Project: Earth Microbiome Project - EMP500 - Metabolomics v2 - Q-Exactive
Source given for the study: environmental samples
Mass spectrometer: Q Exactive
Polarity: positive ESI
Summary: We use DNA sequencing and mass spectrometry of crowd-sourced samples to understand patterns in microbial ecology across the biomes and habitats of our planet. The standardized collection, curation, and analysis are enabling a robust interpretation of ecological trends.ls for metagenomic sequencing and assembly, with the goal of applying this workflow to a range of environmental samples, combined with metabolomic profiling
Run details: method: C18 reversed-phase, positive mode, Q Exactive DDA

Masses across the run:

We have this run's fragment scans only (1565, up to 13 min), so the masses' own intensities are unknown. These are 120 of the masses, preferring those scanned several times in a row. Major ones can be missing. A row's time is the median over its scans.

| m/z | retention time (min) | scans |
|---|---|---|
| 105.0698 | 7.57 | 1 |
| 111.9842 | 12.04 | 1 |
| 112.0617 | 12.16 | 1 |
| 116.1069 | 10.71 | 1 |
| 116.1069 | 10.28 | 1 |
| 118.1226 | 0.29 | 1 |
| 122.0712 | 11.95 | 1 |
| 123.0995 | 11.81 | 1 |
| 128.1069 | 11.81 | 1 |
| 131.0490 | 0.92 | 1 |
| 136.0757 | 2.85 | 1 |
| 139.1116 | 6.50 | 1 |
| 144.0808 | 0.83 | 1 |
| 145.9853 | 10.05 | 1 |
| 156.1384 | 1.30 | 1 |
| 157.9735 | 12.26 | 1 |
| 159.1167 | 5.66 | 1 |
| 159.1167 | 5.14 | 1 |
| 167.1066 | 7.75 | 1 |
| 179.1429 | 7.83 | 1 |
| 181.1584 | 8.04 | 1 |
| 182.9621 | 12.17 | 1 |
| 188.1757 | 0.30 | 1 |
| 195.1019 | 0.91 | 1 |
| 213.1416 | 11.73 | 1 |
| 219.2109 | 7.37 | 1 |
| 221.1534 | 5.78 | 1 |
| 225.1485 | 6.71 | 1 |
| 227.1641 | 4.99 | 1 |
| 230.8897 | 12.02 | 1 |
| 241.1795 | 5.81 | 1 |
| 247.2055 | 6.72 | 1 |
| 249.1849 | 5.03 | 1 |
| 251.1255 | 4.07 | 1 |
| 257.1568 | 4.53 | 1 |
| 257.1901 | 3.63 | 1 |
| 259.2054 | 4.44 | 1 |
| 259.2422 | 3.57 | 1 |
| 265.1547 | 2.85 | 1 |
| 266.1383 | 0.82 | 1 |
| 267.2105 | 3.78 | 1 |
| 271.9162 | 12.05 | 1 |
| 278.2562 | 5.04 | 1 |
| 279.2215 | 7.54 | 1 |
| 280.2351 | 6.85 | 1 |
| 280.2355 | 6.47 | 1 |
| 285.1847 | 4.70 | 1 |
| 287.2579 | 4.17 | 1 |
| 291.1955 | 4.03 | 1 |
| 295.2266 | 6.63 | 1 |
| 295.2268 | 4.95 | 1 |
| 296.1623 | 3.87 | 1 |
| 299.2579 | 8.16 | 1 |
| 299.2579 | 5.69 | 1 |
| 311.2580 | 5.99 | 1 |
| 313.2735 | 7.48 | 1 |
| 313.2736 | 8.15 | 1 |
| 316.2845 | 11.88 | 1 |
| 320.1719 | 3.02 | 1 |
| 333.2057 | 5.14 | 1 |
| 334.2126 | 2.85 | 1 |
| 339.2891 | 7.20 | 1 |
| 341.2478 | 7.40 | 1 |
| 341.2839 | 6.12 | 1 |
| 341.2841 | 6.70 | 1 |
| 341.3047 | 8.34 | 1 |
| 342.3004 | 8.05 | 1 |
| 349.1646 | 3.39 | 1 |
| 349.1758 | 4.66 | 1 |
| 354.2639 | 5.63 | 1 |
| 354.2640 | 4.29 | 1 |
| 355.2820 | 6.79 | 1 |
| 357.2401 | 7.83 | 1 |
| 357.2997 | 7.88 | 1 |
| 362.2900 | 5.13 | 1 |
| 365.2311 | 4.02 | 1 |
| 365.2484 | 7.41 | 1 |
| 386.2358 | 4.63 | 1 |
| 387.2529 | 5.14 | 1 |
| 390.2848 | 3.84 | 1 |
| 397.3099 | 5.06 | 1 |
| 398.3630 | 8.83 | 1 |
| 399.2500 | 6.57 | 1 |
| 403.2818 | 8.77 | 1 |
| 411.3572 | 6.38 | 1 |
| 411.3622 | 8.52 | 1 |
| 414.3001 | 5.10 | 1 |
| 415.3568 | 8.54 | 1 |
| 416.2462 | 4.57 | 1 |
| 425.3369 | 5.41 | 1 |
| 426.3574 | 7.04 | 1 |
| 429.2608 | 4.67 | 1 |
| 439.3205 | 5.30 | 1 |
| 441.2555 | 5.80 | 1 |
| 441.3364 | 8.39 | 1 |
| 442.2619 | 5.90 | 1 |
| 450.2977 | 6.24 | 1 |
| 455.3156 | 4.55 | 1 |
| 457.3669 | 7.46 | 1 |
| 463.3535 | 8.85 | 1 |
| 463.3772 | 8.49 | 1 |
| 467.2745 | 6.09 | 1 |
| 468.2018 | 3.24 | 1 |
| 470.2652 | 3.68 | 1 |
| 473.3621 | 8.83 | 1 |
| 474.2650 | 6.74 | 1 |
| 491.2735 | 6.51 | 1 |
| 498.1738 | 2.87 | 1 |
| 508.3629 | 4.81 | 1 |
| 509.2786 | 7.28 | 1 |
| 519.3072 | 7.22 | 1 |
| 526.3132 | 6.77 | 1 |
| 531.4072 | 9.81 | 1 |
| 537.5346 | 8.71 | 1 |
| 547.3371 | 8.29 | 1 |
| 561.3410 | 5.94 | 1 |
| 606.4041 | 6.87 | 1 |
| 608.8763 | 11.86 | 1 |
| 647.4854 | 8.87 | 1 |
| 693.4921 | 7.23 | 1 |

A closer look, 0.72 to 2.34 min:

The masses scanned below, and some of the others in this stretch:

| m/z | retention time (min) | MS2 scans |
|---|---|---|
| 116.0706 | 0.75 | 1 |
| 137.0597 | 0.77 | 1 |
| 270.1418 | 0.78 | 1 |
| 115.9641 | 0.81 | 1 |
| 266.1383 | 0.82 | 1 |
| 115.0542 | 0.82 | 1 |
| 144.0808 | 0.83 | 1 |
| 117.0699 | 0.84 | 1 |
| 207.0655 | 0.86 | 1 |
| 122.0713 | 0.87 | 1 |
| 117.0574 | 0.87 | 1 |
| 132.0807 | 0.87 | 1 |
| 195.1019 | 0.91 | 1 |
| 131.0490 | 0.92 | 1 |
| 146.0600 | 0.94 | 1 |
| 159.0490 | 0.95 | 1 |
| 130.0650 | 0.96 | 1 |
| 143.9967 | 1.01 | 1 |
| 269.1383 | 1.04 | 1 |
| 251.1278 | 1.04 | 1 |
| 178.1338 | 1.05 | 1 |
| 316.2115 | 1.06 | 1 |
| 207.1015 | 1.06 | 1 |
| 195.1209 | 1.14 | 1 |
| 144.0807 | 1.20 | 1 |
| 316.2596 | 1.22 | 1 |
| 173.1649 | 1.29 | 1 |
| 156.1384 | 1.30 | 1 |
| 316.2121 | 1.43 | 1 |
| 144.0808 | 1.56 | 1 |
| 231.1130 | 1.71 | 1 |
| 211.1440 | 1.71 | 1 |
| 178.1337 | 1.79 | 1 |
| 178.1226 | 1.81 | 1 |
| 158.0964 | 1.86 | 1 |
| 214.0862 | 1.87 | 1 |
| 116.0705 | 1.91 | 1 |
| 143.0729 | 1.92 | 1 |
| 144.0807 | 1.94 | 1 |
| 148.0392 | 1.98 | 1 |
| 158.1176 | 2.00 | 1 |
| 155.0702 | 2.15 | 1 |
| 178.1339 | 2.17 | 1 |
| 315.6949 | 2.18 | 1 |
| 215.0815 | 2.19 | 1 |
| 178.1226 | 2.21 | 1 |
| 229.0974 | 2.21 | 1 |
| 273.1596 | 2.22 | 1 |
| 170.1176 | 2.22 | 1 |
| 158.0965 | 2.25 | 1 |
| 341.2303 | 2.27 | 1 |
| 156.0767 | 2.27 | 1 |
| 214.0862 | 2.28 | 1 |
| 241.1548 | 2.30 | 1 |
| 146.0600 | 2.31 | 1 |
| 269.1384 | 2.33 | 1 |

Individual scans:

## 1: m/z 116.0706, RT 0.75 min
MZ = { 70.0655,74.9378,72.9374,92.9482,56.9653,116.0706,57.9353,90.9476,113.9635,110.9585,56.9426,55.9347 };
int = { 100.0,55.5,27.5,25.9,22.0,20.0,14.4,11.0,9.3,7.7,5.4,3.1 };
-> [M+H]+ of C5H9NO2, probably Proline, O=C(O)C1CCCN1. Much of the strong signal is not assigned to this ion.

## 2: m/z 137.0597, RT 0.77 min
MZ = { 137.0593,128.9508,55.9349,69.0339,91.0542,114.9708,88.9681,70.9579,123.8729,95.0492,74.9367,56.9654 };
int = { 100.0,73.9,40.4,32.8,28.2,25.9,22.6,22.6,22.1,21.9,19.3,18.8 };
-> Ion C8H9O2+, likely [M+H]+ of C8H8O2; structure open.

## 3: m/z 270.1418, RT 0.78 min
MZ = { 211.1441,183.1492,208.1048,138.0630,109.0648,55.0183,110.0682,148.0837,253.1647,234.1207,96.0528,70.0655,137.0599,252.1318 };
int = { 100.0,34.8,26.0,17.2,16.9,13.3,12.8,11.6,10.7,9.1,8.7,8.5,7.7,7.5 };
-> Fragments with one fitting formula: 70.0655 C4H8N+.

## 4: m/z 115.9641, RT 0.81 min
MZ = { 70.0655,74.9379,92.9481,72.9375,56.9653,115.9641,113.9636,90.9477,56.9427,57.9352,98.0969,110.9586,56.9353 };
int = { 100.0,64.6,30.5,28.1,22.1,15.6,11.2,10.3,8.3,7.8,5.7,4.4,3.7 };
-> Likely inorganic or metal-containing ion. A better scan would help confirm this.

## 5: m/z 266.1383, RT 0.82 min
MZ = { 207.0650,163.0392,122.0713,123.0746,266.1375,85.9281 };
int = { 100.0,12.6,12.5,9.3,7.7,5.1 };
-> Tentative composition C14H20NO4+. A better scan would help confirm this.
Fragment ions: 266.1375 C14H20NO4+ (precursor) | 207.0650 C11H11O4+ | 163.0392 C9H7O3+

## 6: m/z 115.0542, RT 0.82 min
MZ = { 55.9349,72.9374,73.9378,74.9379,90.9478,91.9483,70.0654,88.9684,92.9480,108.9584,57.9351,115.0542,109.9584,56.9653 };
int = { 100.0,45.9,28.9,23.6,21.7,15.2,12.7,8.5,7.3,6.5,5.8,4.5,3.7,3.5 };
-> Likely inorganic or metal-containing ion.

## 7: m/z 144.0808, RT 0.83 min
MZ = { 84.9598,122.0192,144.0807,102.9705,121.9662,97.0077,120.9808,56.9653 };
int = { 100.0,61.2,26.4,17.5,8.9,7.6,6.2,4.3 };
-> Tentative composition C10H10N+. A better scan would help confirm this. Much of the strong signal is not assigned to this ion.

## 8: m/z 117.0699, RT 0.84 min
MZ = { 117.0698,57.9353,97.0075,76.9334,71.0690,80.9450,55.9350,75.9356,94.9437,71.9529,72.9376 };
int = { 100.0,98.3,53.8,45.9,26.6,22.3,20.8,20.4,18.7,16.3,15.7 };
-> Tentative composition C9H9+.

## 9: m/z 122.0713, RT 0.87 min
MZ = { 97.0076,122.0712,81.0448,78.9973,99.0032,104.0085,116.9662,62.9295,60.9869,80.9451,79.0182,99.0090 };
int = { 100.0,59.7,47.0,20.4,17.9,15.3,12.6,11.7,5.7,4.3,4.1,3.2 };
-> Composition C6H8N3+; not identified further.

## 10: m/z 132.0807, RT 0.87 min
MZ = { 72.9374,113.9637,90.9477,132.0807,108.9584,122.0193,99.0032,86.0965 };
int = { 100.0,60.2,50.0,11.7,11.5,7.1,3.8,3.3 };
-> Tentative composition C9H10N+. Much of the strong signal is not assigned to this ion.

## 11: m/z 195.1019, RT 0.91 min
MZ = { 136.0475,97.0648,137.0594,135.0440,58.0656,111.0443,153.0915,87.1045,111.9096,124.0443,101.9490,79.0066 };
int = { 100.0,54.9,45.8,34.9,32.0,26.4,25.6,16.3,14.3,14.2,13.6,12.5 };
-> Tentative composition C11H15O3+.

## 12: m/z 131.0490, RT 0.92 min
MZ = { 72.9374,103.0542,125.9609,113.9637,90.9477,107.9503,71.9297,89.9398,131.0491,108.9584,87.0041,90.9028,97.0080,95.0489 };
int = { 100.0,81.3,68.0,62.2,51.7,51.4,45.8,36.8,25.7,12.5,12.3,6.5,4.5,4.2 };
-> Tentatively Cinnamic acid, O=C(O)C=Cc1ccccc1 (C9H8O2, [M+H-H2O]+). Much of the strong signal is not assigned to this ion.

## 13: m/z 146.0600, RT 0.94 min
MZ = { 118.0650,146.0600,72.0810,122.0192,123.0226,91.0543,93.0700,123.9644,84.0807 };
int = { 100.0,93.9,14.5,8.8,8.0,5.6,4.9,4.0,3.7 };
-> Composition C9H8NO+; not identified further.
Fragment ions: 146.0600 C9H8NO+ (precursor) | 118.0650 C8H8N+ | 91.0543 C7H7+

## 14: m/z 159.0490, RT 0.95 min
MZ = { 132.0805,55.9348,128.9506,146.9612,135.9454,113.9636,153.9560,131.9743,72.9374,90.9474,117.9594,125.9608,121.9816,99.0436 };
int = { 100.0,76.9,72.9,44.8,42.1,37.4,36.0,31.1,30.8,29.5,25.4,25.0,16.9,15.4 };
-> Fragments with one fitting formula: 99.0436 C5H7O2+.

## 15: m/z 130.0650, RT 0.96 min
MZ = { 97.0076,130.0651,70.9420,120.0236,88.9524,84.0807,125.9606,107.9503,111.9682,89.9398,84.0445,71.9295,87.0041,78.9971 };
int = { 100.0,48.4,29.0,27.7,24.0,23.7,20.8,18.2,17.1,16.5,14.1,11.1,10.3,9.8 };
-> Tentative composition C9H8N+. Much of the strong signal is not assigned to this ion.

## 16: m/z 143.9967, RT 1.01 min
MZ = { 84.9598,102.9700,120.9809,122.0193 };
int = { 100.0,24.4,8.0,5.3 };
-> Likely inorganic or metal-containing ion.

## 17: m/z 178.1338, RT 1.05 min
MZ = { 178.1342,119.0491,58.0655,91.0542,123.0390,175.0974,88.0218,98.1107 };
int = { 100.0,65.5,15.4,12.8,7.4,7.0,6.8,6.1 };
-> Tentative composition C10H16N3+. A better scan would help confirm this.

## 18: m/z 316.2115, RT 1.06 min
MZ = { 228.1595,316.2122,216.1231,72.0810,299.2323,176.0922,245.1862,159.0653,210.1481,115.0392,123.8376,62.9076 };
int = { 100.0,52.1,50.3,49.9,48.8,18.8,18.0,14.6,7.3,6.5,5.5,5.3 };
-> Tentative composition C16H30NO5+.
Fragment ions: 316.2122 C16H30NO5+ (precursor) | 228.1595 C12H22NO3+ | 216.1231 C10H18NO4+ | 210.1481 C12H20NO2+ | 176.0922 C7H14NO4+ | 159.0653 C7H11O4+ | 115.0392 C5H7O3+ | 72.0810 C4H10N+
Ranked candidates for C16H29NO5 [M+H]+: COC(=O)CCC(=O)OCCN1C(C)(C)CC(O)CC1(C)C: 6% | CC1(C)CC(O)CC(C)(C)N1CCOC(=O)CCCC(=O)O (in silico): 5% | other: 89%

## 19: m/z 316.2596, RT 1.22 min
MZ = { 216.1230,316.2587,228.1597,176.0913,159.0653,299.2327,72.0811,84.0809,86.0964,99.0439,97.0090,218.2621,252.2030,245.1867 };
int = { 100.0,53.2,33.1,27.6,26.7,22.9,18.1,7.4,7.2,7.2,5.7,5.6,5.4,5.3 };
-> Neutral losses: NH3 to 299.2327. Fragments with one fitting formula: 99.0439 C5H7O2+, 86.0964 C5H12N+, 84.0809 C5H10N+, 72.0811 C4H10N+.

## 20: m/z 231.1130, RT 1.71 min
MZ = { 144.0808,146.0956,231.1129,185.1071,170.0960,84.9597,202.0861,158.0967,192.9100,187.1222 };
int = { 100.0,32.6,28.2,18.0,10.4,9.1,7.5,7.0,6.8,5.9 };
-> Ion C13H15N2O2+, likely [M+H]+ of C13H14N2O2; structure open.
Fragment ions: 231.1129 C13H15N2O2+ (precursor) | 202.0861 C12H12NO2+ | 187.1222 C12H15N2+ | 185.1071 C12H13N2+ | 170.0960 C12H12N+ | 158.0967 C11H12N+ | 146.0956 C10H12N+ | 144.0808 C10H10N+

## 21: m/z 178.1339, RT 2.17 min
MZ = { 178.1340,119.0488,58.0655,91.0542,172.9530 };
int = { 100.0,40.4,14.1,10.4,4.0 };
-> Tentative composition C10H16N3+. A better scan would help confirm this.

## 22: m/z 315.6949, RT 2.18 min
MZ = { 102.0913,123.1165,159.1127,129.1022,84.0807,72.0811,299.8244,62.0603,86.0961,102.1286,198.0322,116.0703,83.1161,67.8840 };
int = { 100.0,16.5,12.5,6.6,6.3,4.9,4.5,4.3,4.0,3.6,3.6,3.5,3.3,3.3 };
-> Fragments with one fitting formula: 102.0913 C5H12NO+, 84.0807 C5H10N+.

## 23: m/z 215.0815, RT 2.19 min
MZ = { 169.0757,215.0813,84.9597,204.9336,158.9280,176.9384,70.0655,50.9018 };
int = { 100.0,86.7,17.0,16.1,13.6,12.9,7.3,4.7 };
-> Tentative composition C12H11N2O2+.
Fragment ions: 215.0813 C12H11N2O2+ (precursor) | 169.0757 C11H9N2+
Ranked candidates for C12H10N2O2 [M+H]+: 4,9-dihydro-3H-pyrido[3,4-b]indole-3-carboxylic acid, O=C(O)C1Cc2c([nH]c3ccccc23)C=N1: 35% | other: 65%

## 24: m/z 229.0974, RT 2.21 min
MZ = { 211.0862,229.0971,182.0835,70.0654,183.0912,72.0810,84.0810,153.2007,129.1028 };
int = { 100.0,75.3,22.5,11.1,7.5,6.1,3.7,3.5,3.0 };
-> Ion C13H13N2O2+, likely [M+H]+ of C13H12N2O2; structure open.
Fragment ions: 229.0971 C13H13N2O2+ (precursor) | 211.0862 C13H11N2O+ | 183.0912 C12H11N2+ | 182.0835 C12H10N2+• | 70.0654 C4H8N+
Ranked candidates for C13H12N2O2 [M+H]+: 2-(2-aminoanilino)benzoic acid, Nc1ccccc1Nc1ccccc1C(=O)O: 18% | 1-(9H-pyrido[3,4-b]indol-1-yl)ethane-1,2-diol, OCC(O)c1nccc2c1[nH]c1ccccc12: 9% | 9-amino-1,2-dihydroacridine-1,2-diol, Nc1c2c(nc3ccccc13)C=CC(O)C2O: 9% | other: 64%

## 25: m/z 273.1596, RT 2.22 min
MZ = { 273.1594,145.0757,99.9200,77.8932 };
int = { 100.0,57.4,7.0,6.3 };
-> Ion C16H21N2O2+, likely [M+H]+ of C16H20N2O2; structure open.
Fragment ions: 273.1594 C16H21N2O2+ (precursor) | 145.0757 C9H9N2+
Ranked candidates for C16H20N2O2 [M+H]+: 1-(1H-benzimidazol-2-yl)ethyl cyclohexanecarboxylate, CC(OC(=O)C1CCCCC1)c1nc2ccccc2[nH]1: 11% | 1-(1H-benzimidazol-2-yl)ethyl 3-cyclopropylbutanoate, CC(OC(=O)CC(C)C1CC1)c1nc2ccccc2[nH]1: 3% | other: 86%

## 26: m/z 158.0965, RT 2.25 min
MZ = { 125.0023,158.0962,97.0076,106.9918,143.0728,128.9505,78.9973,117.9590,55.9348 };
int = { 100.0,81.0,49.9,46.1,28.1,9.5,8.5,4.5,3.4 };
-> Composition C11H12N+; not identified further. A better scan would help confirm this. Much of the strong signal is not assigned to this ion.

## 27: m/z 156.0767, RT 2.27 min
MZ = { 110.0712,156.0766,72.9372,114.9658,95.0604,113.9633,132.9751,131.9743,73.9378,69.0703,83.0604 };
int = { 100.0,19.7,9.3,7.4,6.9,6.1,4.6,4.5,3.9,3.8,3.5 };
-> [M+H]+ of C6H9N3O2, probably histidine, NC(Cc1c[nH]cn1)C(=O)O. Class: Carboxylic acids and derivatives.
Fragment ions: 156.0766 C6H10N3O2+ (precursor) | 110.0712 C5H8N3+ histidine immonium | 95.0604 C5H7N2+
Ranked candidates for C6H9N3O2 [M+H]+: histidine, NC(Cc1c[nH]cn1)C(=O)O: 89% | other: 11%

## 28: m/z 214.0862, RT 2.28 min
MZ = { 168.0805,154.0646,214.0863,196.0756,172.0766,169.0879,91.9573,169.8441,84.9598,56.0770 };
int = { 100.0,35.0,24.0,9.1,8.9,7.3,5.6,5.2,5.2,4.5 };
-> Ion C13H12NO2+, likely [M+H]+ of C13H11NO2; structure open.
Fragment ions: 214.0863 C13H12NO2+ (precursor) | 196.0756 C13H10NO+ | 168.0805 C12H10N+ | 154.0646 C11H8N+

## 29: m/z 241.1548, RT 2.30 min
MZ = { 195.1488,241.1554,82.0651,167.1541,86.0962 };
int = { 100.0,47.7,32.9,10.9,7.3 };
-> Ion C12H21N2O3+, likely [M+H]+ of C12H20N2O3; structure open. Class: Carboxylic acids and derivatives.
Fragment ions: 241.1554 C12H21N2O3+ (precursor) | 195.1488 C11H19N2O+ | 167.1541 C10H19N2+ | 86.0962 C5H12N+ | 82.0651 C5H8N+
Ranked candidates for C12H20N2O3 [M+H]+: CCC(C)C(NC(=O)C1=NCCCC1)C(=O)O (in silico): 13% | CC(C)CC(NC(=O)C1=NCCCC1)C(=O)O (in silico): 5% | CCC(C)C(NC(=O)C(C)=C1CNC1)C(=O)O: 3% | other: 79%

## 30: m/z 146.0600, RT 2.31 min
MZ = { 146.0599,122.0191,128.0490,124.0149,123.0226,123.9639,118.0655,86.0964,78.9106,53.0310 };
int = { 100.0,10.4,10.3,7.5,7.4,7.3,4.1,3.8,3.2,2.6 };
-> Composition C9H8NO+; not identified further.

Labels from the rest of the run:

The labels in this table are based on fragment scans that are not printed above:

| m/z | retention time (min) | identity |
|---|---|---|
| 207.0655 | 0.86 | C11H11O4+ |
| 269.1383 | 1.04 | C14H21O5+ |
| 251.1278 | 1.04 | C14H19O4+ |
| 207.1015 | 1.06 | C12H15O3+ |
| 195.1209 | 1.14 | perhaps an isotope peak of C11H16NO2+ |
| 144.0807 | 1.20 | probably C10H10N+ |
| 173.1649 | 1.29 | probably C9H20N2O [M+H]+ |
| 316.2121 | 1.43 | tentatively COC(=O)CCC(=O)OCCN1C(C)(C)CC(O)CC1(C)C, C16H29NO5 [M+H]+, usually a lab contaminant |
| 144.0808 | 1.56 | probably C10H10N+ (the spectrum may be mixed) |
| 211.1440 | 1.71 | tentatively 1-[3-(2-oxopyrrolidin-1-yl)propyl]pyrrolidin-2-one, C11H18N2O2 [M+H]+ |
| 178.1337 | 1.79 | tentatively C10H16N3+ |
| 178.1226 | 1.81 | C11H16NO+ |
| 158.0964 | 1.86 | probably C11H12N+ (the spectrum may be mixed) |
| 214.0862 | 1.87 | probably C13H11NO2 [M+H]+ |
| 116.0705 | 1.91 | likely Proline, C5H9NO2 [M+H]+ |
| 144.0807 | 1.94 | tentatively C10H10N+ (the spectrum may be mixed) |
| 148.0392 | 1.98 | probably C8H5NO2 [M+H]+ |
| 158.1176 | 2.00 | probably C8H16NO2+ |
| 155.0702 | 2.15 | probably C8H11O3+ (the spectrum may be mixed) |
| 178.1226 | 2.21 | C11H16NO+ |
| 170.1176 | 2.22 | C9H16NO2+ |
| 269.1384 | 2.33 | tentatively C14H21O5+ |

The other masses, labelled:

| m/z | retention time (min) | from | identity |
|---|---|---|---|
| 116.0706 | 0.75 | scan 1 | likely Proline, C5H9NO2 [M+H]+ (the spectrum may be mixed) |
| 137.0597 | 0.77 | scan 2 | probably C8H8O2 [M+H]+ |
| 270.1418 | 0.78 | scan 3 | no label |
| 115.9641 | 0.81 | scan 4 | probably an inorganic or metal-containing ion |
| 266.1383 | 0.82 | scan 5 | tentatively C14H20NO4+ |
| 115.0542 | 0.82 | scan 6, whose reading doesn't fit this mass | no label |
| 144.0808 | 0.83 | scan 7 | tentatively C10H10N+ (the spectrum may be mixed) |
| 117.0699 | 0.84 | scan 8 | tentatively C9H9+ |
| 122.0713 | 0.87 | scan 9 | probably C6H8N3+ |
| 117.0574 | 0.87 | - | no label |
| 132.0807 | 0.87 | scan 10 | tentatively C9H10N+ (the spectrum may be mixed) |
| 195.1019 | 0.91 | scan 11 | tentatively C11H15O3+ |
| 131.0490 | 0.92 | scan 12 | tentatively Cinnamic acid, C9H8O2 [M+H-H2O]+ (the spectrum may be mixed) |
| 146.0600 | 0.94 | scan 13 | C9H8NO+ |
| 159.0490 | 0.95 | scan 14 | no label |
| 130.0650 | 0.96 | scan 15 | tentatively C9H8N+ (the spectrum may be mixed) |
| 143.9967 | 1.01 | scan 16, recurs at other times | probably an inorganic or metal-containing ion (perhaps background, or a peak's tail) |
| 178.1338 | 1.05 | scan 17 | tentatively C10H16N3+ |
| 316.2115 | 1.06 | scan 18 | tentatively C16H30NO5+ |
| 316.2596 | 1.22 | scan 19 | no label |
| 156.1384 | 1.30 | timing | probably [M+H-NH3]+ of the molecule that gives 173.1649 (C9H20N2O) |
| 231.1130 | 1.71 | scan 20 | probably C13H14N2O2 [M+H]+ |
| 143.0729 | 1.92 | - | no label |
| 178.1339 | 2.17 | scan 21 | tentatively C10H16N3+ |
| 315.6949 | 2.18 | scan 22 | no label |
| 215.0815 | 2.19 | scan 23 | tentatively C12H11N2O2+ |
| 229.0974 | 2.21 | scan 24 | probably C13H12N2O2 [M+H]+ |
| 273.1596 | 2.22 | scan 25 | probably C16H20N2O2 [M+H]+ |
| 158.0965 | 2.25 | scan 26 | probably C11H12N+ (the spectrum may be mixed) |
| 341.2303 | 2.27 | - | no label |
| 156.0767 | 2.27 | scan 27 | likely histidine, C6H9N3O2 [M+H]+ |
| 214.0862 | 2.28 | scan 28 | probably C13H11NO2 [M+H]+ |
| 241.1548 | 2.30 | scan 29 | probably C12H20N2O3 [M+H]+ |
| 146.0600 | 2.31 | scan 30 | probably C9H8NO+ |

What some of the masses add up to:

- At 1.29 min, 2 masses probably come from one molecule, C9H20N2O: 173.1649 [M+H]+ and 156.1384 [M+H-NH3]+.